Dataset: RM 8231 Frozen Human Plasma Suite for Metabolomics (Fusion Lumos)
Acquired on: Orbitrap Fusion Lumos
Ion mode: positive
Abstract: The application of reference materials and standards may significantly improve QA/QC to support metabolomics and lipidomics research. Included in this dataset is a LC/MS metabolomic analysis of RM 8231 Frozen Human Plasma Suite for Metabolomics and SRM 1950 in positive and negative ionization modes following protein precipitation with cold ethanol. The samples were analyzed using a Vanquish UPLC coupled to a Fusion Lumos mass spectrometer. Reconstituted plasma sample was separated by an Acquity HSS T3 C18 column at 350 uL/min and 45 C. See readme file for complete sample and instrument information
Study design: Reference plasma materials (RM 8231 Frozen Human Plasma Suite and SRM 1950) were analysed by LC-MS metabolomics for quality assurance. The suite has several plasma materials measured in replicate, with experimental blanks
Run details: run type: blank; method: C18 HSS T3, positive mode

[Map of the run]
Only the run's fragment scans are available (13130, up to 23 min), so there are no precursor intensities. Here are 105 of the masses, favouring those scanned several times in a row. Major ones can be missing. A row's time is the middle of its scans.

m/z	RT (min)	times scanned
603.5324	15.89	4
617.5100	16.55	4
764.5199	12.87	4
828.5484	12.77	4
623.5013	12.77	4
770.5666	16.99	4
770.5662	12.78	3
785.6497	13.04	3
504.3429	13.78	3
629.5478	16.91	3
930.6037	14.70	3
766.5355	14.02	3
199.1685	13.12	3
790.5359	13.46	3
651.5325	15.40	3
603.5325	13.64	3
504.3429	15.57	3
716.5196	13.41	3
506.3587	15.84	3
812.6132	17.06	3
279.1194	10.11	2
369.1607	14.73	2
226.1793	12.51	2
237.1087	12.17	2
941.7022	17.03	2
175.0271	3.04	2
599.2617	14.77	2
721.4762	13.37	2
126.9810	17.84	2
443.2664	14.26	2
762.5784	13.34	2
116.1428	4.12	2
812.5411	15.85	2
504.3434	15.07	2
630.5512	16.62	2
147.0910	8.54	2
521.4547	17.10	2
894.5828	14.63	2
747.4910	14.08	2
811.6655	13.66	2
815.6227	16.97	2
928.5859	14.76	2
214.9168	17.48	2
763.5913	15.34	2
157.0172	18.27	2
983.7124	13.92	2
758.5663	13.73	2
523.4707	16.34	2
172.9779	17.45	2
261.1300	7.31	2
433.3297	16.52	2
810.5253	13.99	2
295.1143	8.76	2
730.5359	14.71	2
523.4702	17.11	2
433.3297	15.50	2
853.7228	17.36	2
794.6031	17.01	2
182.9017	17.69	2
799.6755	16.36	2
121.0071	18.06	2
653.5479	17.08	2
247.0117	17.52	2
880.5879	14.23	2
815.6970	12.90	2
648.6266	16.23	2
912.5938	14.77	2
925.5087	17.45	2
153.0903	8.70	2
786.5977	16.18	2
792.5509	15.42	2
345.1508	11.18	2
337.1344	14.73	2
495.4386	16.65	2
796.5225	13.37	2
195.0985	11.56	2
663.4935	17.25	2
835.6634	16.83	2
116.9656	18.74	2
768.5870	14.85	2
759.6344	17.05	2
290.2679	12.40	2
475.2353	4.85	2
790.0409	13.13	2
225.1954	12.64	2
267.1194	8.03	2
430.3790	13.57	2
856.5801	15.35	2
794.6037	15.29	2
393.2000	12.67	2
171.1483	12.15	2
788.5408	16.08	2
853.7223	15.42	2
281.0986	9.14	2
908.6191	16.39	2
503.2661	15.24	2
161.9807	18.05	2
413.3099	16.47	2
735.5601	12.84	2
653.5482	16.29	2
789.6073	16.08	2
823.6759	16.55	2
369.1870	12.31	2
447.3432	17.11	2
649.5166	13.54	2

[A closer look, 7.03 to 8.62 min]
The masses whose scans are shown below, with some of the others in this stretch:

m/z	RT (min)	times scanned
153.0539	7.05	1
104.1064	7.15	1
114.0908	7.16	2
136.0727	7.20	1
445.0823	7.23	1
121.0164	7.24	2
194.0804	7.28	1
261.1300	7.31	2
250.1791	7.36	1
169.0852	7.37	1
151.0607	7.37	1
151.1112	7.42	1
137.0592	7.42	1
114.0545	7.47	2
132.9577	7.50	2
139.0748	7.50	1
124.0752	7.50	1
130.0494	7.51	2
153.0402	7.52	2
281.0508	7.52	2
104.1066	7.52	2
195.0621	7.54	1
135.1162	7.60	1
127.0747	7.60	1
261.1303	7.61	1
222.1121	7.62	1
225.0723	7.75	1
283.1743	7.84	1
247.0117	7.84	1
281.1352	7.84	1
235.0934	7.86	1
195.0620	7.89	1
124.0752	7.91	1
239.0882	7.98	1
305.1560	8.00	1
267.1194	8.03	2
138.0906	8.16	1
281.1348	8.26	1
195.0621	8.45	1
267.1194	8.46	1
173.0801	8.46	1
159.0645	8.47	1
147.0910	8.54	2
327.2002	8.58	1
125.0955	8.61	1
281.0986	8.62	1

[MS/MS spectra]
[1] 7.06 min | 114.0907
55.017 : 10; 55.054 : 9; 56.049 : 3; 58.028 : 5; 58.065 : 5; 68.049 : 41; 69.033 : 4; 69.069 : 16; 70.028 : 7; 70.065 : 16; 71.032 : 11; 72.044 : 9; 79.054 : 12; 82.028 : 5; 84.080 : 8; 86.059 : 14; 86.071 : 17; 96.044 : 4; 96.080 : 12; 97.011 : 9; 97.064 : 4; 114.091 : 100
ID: Likely formula C6H11NO ([M+H]+, ion C6H12NO+).
Annotated peaks:
- 114.091 precursor
- 97.064 C6H9O+ (loss of NH3)
- 96.080 C6H10N+ (loss of H2O)
- 86.059 C4H8NO+ (loss of C2H4)
- 84.080 C5H10N+ (loss of CH2O)
- 79.054 C6H7+ (loss of H2O + NH3)
- 72.044 C3H6NO+ (loss of C3H6)
- 70.065 C4H8N+ (loss of C2H4O)
- 70.028 C3H4NO+ (loss of C3H8)
- 69.069 C5H9+ (loss of CH3NO)
- 69.033 C4H5O+ (loss of C2H7N)
- 68.049 C4H6N+ (loss of C2H6O)
- 58.065 C3H8N+ (loss of C3H4O)
- 58.028 C2H4NO+ (loss of C4H8)
- 56.049 C3H6N+ (loss of C3H6O)
- 55.054 C4H7+ (loss of C2H5NO)
- 55.017 C3H3O+ (loss of C3H9N)
Candidates for C6H11NO [M+H]+, with the chance of each:
- Caprolactam, OC1=NCCCCC1: 0.33
- 2-imino-4-methylpentanal, CC(C)CC(=N)C=O: 0.05
- 2-iminohexanal, CCCCC(=N)C=O: 0.05
- other: 0.57

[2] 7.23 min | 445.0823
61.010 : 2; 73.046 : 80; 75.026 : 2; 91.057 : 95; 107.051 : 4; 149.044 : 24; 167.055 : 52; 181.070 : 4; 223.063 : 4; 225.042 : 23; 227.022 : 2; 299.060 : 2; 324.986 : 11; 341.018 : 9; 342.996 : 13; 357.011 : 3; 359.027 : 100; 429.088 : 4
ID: Reads as siloxane background ion.

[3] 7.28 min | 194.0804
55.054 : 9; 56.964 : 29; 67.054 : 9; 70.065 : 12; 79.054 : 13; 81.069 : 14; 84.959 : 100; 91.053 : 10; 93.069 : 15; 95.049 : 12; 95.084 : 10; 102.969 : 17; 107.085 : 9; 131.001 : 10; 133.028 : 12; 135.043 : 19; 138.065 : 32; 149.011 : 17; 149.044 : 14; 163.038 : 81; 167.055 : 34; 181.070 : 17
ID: Likely formula C10H11NO3 ([M+H]+, ion C10H12NO3+). Some main peaks are unassigned, so the spectrum may be mixed.

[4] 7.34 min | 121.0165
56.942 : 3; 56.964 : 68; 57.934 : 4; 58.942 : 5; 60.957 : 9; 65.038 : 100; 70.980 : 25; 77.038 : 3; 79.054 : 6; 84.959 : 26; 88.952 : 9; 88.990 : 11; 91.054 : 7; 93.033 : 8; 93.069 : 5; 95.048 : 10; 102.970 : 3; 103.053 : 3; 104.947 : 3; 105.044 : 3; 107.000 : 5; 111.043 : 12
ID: Likely calcium adduct ion: CaC2H9O3+.

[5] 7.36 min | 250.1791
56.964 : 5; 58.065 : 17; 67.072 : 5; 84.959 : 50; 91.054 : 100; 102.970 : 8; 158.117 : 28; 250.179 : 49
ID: Likely formula C15H24NO2 ([M]+, ion C15H24NO2+). Class: Benzene and substituted derivatives.
Annotated peaks:
- 250.179 precursor
- 158.117 C8H16NO2+ (loss of C7H8)
- 91.054 C7H7+ (loss of C8H17NO2)
- 58.065 C3H8N+ (loss of C12H16O2)
Candidates for C15H24NO2 [M]+, with the chance of each:
- C[N+](C)(CCCCCC(=O)O)Cc1ccccc1 (in silico): 0.23
- other: 0.77

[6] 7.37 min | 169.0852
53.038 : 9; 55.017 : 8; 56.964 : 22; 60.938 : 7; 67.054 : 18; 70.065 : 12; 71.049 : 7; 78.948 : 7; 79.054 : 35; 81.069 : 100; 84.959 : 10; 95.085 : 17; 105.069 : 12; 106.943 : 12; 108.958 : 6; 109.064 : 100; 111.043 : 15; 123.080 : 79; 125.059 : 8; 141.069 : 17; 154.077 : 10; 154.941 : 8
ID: Precursor loses CH2O2 to 123.080, C2H4O2 to 109.064, CH2O2 + H2O to 105.069, C2H2O3 to 95.085. Fragments with one fitting formula: 125.059 C7H9O2+, 123.080 C8H11O+, 111.043 C6H7O2+, 109.064 C7H9O+, 105.069 C8H9+, 95.085 C7H11+, 81.069 C6H9+, 79.054 C6H7+, 71.049 C4H7O+, 67.054 C5H7+, 55.017 C3H3O+, 53.038 C4H5+. No confident formula. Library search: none.

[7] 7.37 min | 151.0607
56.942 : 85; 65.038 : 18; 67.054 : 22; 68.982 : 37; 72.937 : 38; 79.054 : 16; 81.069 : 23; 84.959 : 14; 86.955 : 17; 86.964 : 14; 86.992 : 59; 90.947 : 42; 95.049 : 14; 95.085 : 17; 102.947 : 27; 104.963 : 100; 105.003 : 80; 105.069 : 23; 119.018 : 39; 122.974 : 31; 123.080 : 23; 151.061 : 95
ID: Best ion formula, uncertain: C6H7N4O+. The call may need more than this one scan. Some main peaks are unassigned, so the spectrum may be mixed.

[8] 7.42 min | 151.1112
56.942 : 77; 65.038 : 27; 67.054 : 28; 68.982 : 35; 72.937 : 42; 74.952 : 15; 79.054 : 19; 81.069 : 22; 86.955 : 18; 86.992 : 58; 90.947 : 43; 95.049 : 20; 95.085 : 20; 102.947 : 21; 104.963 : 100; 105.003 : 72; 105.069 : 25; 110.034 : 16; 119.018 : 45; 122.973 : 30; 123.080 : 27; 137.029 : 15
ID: Best ion formula, uncertain: C10H15O+. Some main peaks are unassigned, so the spectrum may be mixed.

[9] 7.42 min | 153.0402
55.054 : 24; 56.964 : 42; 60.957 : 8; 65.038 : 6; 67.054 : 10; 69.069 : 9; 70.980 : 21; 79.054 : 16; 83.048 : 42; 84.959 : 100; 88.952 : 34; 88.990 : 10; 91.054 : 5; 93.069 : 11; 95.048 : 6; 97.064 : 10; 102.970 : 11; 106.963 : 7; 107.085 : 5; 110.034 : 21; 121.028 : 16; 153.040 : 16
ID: Best ion formula, uncertain: C5H5N4O2+. This scan alone may not settle the call. Some main peaks are unassigned, so the spectrum may be mixed.

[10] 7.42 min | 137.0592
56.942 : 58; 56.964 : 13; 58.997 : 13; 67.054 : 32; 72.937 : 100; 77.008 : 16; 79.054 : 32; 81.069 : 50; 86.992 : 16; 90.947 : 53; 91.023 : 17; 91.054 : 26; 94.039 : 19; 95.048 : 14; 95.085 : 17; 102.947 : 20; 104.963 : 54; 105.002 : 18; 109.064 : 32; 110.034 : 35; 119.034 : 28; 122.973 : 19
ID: Best ion formula, uncertain: C8H9O2+. The call may need more than this one scan. Some main peaks are unassigned, so the spectrum may be mixed.

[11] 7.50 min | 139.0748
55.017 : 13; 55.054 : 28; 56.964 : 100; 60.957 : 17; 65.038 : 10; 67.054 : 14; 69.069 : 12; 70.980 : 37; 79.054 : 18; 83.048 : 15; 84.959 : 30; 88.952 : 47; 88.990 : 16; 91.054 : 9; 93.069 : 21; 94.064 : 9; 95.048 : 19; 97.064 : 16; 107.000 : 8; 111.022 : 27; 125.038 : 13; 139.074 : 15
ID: Best ion formula, uncertain: C8H11O2+. The call may need more than this one scan. Some main peaks are unassigned, so the spectrum may be mixed.

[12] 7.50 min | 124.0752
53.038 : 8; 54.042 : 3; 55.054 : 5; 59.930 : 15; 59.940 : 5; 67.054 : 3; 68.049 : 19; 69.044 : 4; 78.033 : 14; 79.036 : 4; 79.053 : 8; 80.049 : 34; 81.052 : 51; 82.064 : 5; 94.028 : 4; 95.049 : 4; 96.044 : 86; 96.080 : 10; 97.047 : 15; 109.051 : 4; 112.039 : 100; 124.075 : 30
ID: Likely formula C7H9NO ([M+H]+, ion C7H10NO+).

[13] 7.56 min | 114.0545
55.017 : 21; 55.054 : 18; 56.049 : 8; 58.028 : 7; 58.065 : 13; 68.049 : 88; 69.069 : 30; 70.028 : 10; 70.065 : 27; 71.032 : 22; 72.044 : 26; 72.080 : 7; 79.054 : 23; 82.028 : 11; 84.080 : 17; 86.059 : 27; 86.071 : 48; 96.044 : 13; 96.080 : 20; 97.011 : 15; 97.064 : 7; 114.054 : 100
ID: Likely formula C5H7NO2 ([M+H]+, ion C5H8NO2+).
Annotated peaks:
- 114.054 precursor
- 96.044 C5H6NO+ (loss of H2O)
- 86.059 C4H8NO+ (loss of CO)
- 82.028 C4H4NO+ (loss of CH4O)
- 72.044 C3H6NO+ (loss of C2H2O)
- 70.065 C4H8N+ (loss of CO2)
- 70.028 C3H4NO+ (loss of C2H4O)
- 68.049 C4H6N+ (loss of CH2O2)
- 58.065 C3H8N+ (loss of C2O2)
- 58.028 C2H4NO+ (loss of C3H4O)
- 56.049 C3H6N+ (loss of C2H2O2)
- 55.054 C4H7+ (loss of CHNO2)
- 55.017 C3H3O+ (loss of C2H5NO)

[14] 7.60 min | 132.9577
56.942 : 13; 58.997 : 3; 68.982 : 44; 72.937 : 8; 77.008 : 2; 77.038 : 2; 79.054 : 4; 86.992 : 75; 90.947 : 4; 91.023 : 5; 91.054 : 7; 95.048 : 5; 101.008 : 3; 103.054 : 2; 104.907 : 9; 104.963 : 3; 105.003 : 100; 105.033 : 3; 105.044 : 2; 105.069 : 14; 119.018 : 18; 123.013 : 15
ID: No confident formula. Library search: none.

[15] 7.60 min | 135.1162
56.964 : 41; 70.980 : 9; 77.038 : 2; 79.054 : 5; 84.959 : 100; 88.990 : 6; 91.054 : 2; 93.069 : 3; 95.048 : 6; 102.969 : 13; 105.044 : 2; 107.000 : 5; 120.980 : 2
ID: Best ion formula, uncertain: C10H15+. This ion alone may not settle the call. Some main peaks are unassigned, so the spectrum may be mixed.

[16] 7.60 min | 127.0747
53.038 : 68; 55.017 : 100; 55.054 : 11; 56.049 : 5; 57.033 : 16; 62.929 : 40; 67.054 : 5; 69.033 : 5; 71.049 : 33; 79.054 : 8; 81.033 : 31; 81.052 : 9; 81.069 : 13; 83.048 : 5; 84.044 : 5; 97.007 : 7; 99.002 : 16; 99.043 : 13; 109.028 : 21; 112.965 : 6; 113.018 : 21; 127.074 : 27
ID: Likely formula C7H10O2 ([M+H]+, ion C7H11O2+).
Annotated peaks:
- 127.074 precursor
- 99.043 C5H7O2+ (loss of C2H4)
- 83.048 C5H7O+ (loss of C2H4O)
- 81.069 C6H9+ (loss of CH2O2)
- 81.033 C5H5O+ (loss of C2H6O)
- 79.054 C6H7+ (loss of CH4O2)
- 71.049 C4H7O+ (loss of C3H4O)
- 69.033 C4H5O+ (loss of C3H6O)
- 67.054 C5H7+ (loss of C2H4O2)
- 57.033 C3H5O+ (loss of C4H6O)
- 55.054 C4H7+ (loss of C3H4O2)
- 55.017 C3H3O+ (loss of C4H8O)
- 53.038 C4H5+ (loss of C3H6O2)

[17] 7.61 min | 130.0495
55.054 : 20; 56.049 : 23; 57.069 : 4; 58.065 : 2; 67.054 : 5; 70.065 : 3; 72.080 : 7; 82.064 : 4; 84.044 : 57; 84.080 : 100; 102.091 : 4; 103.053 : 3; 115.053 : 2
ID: Likely formula C5H7NO3 ([M+H]+, ion C5H8NO3+).

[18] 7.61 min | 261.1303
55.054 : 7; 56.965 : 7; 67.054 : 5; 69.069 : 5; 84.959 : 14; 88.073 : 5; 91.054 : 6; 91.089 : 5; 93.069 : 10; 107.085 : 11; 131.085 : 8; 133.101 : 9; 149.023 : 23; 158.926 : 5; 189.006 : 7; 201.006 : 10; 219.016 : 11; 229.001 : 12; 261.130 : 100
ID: Fragments with one fitting formula: 133.101 C10H13+, 131.085 C10H11+, 107.085 C8H11+, 93.069 C7H9+, 91.054 C7H7+, 69.069 C5H9+, 67.054 C5H7+, 55.054 C4H7+. No confident formula. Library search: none.

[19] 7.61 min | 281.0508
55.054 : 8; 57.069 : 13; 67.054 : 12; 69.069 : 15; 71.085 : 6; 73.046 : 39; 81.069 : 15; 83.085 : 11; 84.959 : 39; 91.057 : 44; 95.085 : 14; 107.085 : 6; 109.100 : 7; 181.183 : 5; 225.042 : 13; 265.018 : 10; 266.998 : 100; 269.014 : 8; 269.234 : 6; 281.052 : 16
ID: Reads as siloxane background ion.

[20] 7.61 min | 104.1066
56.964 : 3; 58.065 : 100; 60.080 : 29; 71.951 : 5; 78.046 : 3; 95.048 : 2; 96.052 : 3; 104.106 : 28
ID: [M]+ of C5H14NO; a weak lead is Choline, C[N+](C)(C)CCO or something close to it. Class: Organonitrogen compounds.
Annotated peaks:
- 104.106 precursor
- 60.080 C3H10N+ (loss of C2H4O)
- 58.065 C3H8N+ (loss of C2H6O)
Candidates for C5H14NO [M]+, with the chance of each:
- Choline, C[N+](C)(C)CCO: 0.45
- other: 0.55

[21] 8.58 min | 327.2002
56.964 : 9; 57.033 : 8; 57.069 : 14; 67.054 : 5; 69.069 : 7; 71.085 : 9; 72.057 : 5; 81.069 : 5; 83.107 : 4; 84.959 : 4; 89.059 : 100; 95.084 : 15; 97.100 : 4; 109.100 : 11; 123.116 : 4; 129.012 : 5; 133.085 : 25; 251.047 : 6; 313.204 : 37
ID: C14H30O8, seen as [M+H]+; assigned to heptaethylene glycol, OCCOCCOCCOCCOCCOCCOCCO. Class: Organooxygen compounds.
Annotated peaks:
- 133.085 C6H13O3+ (loss of C8H18O5)
- 123.116 C9H15+
- 109.100 C8H13+
- 97.100 C7H13+
- 95.084 C7H11+
- 89.059 C4H9O2+
- 81.069 C6H9+
- 71.085 C5H11+
- 69.069 C5H9+
- 67.054 C5H7+
- 57.069 C4H9+
- 57.033 C3H5O+
Candidates for C14H30O8 [M+H]+, with the chance of each:
- heptaethylene glycol, OCCOCCOCCOCCOCCOCCOCCO: 0.91
- other: 0.09

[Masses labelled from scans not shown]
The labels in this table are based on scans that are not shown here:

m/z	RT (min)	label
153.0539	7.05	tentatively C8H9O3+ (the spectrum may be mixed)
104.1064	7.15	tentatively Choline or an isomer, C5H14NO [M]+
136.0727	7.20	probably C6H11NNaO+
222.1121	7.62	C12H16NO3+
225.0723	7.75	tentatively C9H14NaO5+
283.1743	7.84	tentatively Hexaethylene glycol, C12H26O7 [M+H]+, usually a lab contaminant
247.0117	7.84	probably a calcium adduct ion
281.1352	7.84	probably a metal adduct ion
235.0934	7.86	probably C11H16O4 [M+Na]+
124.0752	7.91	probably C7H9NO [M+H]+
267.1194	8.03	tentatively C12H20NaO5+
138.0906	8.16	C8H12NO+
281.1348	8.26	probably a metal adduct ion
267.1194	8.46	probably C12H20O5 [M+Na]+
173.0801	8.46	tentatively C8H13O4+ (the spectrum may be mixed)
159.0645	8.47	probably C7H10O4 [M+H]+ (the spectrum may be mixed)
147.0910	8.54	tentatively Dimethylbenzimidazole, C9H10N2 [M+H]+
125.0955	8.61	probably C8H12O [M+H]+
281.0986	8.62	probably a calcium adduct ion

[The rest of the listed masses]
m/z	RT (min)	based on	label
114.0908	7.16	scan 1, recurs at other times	probably C6H11NO [M+H]+ (perhaps background, or a peak's tail)
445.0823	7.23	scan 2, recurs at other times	probably a siloxane background ion (perhaps background, or a peak's tail)
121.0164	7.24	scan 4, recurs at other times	probably a calcium adduct ion (perhaps background, or a peak's tail)
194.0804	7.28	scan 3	probably C10H11NO3 [M+H]+ (the spectrum may be mixed)
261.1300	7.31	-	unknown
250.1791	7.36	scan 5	probably C15H24NO2 [M]+
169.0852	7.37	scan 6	unknown
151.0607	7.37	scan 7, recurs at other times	tentatively C6H7N4O+ (the spectrum may be mixed) (perhaps background, or a peak's tail)
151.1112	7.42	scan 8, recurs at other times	tentatively C10H15O+ (the spectrum may be mixed) (perhaps background, or a peak's tail)
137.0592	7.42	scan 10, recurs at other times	tentatively C8H9O2+ (the spectrum may be mixed) (perhaps background, or a peak's tail)
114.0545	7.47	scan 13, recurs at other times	probably C5H7NO2 [M+H]+ (perhaps background, or a peak's tail)
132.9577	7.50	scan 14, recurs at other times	unknown (perhaps background, or a peak's tail)
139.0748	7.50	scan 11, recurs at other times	tentatively C8H11O2+ (the spectrum may be mixed) (perhaps background, or a peak's tail)
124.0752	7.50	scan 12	probably C7H9NO [M+H]+
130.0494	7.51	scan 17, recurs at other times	probably C5H7NO3 [M+H]+ (perhaps background, or a peak's tail)
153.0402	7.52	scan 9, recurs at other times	tentatively C5H5N4O2+ (the spectrum may be mixed) (perhaps background, or a peak's tail)
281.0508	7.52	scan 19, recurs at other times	probably a siloxane background ion (perhaps background, or a peak's tail)
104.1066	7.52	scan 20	tentatively Choline or an isomer, C5H14NO [M]+
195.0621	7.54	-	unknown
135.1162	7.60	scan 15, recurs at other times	tentatively C10H15+ (the spectrum may be mixed) (perhaps background, or a peak's tail)
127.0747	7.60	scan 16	probably C7H10O2 [M+H]+
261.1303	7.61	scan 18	unknown
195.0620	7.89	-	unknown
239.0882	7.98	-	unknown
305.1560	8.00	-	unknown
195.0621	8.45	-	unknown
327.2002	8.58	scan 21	heptaethylene glycol, C14H30O8 [M+H]+, usually a lab contaminant